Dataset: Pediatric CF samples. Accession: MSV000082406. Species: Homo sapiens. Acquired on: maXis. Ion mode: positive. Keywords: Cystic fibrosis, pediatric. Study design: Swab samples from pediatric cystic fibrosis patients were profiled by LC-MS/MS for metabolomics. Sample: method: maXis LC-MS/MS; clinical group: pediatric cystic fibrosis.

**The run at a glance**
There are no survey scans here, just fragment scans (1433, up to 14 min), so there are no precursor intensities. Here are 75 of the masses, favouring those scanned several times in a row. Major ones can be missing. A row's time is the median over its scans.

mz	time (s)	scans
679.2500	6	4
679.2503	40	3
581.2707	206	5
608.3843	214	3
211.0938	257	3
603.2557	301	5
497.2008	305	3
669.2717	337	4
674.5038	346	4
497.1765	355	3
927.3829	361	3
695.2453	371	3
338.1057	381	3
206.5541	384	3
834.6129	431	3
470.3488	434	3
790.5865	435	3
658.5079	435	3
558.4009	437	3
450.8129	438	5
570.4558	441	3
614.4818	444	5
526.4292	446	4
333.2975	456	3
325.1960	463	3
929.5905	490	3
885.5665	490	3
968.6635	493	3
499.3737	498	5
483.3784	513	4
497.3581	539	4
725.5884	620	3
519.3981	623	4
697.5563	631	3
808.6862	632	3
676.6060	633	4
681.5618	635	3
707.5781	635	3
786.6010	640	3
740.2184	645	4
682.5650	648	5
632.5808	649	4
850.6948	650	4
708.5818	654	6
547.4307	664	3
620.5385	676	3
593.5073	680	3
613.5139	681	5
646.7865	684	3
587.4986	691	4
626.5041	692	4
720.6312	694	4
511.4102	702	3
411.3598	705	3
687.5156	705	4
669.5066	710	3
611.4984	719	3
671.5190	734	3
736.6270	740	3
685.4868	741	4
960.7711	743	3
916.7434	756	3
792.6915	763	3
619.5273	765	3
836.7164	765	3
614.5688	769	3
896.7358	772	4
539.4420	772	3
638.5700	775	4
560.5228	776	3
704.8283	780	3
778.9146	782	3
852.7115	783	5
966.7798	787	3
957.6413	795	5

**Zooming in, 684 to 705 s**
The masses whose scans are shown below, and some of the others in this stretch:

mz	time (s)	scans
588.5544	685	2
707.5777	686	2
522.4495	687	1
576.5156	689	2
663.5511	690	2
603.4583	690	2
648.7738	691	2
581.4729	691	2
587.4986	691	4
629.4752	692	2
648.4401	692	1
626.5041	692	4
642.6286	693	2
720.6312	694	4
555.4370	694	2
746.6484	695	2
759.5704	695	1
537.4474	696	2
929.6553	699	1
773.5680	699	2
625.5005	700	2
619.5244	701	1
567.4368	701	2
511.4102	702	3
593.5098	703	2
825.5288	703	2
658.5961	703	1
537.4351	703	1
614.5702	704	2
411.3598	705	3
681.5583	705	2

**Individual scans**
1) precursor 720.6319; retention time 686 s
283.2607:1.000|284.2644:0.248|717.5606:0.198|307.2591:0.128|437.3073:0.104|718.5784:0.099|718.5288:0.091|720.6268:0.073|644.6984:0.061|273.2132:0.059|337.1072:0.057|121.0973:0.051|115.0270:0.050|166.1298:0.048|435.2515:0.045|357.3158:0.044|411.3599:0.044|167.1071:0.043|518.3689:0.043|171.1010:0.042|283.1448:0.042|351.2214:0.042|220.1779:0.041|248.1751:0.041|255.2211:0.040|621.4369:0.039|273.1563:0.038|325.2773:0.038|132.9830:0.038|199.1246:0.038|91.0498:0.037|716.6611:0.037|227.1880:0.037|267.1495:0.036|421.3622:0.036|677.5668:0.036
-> Best ion formula, uncertain: C41H86NO8+. A better scan would help confirm this.

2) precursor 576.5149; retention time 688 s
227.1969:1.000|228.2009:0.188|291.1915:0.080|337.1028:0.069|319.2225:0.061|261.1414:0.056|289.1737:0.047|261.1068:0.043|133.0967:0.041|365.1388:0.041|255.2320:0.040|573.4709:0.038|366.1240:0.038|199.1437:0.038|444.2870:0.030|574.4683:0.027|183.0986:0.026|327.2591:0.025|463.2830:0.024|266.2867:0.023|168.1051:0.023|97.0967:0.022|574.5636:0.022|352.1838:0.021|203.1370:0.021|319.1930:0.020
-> Best ion formula, uncertain: C33H70NO6+. A better scan would help confirm this. Much of the strong signal is not assigned to this ion.

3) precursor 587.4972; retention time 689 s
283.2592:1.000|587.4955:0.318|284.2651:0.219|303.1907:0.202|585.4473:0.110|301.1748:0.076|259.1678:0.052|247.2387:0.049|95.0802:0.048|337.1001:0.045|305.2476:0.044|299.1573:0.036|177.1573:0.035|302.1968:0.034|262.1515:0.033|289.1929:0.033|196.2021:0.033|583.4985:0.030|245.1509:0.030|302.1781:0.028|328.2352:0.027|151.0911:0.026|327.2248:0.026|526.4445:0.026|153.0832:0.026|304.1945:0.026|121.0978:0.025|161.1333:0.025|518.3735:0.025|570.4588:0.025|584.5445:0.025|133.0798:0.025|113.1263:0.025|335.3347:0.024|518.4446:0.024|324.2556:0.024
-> The ion is C36H68NaO4+. A better scan would help confirm this. Much of the strong signal is not assigned to this ion.

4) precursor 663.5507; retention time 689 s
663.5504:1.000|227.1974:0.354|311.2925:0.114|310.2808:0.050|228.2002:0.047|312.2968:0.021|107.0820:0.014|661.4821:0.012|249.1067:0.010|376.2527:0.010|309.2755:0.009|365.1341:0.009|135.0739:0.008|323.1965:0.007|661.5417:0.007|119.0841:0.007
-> Best ion formula, uncertain: C41H75O6+. A better scan would help confirm this.

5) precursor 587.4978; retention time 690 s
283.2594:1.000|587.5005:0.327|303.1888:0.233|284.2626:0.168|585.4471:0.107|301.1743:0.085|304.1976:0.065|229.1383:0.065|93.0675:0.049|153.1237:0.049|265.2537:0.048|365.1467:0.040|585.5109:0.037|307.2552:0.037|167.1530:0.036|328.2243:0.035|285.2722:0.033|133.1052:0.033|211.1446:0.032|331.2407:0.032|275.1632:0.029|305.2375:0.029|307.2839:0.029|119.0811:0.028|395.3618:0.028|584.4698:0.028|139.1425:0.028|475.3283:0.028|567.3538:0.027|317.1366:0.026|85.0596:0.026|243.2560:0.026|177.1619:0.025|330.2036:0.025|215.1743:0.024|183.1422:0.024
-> Best ion formula, uncertain: C36H68NaO4+. Much of the strong signal is not assigned to this ion.

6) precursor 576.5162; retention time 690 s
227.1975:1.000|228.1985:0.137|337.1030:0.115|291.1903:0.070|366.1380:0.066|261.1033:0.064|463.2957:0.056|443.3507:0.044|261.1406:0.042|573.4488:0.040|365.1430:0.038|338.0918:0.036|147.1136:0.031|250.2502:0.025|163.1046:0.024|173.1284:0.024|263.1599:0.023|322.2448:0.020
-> Best ion formula, uncertain: C33H70NO6+. A better scan would help confirm this. Much of the strong signal is not assigned to this ion.

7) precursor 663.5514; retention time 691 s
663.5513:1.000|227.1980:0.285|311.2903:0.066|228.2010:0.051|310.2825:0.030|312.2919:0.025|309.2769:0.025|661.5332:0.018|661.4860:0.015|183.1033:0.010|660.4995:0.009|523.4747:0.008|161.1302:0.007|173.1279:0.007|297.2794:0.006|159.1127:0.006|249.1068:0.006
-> Best ion formula, uncertain: C41H75O6+. A better scan would help confirm this.

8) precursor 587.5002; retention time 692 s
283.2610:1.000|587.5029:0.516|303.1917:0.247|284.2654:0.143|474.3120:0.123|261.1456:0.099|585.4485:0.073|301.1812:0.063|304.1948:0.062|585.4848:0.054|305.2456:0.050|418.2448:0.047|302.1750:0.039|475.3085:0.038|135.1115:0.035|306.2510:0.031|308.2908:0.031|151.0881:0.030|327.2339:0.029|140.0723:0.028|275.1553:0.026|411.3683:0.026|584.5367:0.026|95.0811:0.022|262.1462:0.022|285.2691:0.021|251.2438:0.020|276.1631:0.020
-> The ion is C36H68NaO4+.
Assigned peaks: 261.1456: C14H22NaO3+ | 283.2610: C18H35O2+ | 303.1917: C17H28NaO3+ | 587.5029: C36H68NaO4+ (precursor)

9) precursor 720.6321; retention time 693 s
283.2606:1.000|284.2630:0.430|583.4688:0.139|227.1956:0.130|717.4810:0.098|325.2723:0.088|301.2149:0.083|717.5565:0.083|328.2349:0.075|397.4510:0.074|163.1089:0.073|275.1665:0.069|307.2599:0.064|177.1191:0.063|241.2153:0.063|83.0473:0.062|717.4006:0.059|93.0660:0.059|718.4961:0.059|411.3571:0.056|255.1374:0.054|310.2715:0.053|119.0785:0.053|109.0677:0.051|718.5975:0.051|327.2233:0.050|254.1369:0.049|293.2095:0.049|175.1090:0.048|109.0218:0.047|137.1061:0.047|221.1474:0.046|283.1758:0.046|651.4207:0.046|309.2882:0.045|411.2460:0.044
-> Best ion formula, uncertain: C41H86NO8+. A better scan would help confirm this.

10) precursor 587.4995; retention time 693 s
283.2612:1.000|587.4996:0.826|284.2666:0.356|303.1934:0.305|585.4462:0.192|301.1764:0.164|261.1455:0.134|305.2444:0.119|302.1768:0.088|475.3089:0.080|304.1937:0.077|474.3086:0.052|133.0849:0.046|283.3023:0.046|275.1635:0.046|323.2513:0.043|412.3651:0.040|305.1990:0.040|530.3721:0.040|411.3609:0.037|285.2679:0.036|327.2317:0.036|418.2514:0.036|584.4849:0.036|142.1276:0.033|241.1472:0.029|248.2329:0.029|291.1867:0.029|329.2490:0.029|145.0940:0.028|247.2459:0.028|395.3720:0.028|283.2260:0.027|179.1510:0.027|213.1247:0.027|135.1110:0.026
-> The ion is C36H68NaO4+.
Assigned peaks: 261.1455: C14H22NaO3+ | 283.2612: C18H35O2+ | 305.2444: C18H34NaO2+ | 587.4996: C36H68NaO4+ (precursor)

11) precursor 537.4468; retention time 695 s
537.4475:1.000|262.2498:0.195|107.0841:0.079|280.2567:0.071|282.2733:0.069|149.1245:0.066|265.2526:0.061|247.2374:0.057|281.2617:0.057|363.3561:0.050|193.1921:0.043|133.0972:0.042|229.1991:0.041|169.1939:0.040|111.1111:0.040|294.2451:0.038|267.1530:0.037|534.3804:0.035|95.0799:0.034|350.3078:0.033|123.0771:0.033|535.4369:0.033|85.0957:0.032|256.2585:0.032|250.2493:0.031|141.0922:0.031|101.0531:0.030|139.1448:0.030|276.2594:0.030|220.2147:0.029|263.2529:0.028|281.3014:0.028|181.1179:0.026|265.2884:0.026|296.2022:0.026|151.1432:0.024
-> The ion is C31H62NaO5+. Another ion of the same compound would help confirm this.

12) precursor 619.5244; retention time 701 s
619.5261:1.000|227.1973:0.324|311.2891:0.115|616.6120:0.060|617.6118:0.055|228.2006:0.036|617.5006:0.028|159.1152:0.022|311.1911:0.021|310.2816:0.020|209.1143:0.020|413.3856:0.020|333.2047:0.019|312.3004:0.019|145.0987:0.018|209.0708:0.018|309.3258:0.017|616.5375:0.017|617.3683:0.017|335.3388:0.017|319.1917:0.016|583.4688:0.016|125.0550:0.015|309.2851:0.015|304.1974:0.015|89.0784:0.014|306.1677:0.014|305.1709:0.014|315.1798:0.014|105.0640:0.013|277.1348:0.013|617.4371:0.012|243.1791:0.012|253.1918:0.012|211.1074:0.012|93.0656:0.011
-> Best ion formula, uncertain: C39H71O5+. A better scan would help confirm this.

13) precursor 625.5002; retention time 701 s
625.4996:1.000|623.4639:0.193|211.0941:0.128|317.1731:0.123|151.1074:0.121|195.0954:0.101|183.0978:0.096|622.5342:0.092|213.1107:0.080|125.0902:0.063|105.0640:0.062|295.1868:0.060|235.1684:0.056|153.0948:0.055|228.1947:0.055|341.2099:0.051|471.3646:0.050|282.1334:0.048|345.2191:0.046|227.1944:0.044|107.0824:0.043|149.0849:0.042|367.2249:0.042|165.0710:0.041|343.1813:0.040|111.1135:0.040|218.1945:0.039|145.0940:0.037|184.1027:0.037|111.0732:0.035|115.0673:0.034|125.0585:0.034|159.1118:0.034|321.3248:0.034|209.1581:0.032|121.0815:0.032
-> Best ion formula, uncertain: C35H70NaO7+. Another ion of the same compound would help confirm this.

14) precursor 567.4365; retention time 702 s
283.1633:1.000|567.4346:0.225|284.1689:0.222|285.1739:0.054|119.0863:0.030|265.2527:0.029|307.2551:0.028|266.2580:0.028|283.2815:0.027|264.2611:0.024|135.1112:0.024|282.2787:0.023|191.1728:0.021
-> Best ion formula, uncertain: C37H59O4+. A better scan would help confirm this. Much of the strong signal is not assigned to this ion.

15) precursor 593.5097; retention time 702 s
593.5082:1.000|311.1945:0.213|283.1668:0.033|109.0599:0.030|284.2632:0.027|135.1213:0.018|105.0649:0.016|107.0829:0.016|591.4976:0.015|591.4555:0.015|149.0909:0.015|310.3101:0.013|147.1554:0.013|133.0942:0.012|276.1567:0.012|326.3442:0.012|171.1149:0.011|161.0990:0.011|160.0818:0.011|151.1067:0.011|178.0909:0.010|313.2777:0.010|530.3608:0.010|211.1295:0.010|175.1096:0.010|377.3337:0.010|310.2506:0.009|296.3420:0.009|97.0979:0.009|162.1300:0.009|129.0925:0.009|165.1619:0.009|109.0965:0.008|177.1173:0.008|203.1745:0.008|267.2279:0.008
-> Best ion formula, uncertain: C35H70NaO5+. Another ion of the same compound would help confirm this.

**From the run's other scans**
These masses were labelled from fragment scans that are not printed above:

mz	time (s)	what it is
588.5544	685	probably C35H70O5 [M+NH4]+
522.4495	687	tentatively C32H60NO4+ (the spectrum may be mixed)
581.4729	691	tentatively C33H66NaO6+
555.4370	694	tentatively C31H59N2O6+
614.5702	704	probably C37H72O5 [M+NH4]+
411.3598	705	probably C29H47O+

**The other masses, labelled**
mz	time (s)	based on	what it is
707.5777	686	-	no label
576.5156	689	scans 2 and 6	tentatively C33H70NO6+ (the spectrum may be mixed)
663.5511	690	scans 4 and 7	tentatively C41H75O6+
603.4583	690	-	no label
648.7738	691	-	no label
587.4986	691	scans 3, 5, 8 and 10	probably C36H68NaO4+ (the spectrum may be mixed)
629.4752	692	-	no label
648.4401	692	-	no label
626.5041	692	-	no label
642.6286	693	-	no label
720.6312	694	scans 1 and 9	tentatively C41H86NO8+
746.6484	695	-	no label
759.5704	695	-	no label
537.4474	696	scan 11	probably C31H62NaO5+
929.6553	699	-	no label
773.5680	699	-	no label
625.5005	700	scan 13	tentatively C35H70NaO7+
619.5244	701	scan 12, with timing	tentatively C39H71O5+, though it may just be [M+Na]+ of the molecule that gives 614.5702 (C37H72O5)
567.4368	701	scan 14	tentatively C37H59O4+ (the spectrum may be mixed)
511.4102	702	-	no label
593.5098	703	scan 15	tentatively C35H70NaO5+, in a PEG-type series, so probably a contaminant
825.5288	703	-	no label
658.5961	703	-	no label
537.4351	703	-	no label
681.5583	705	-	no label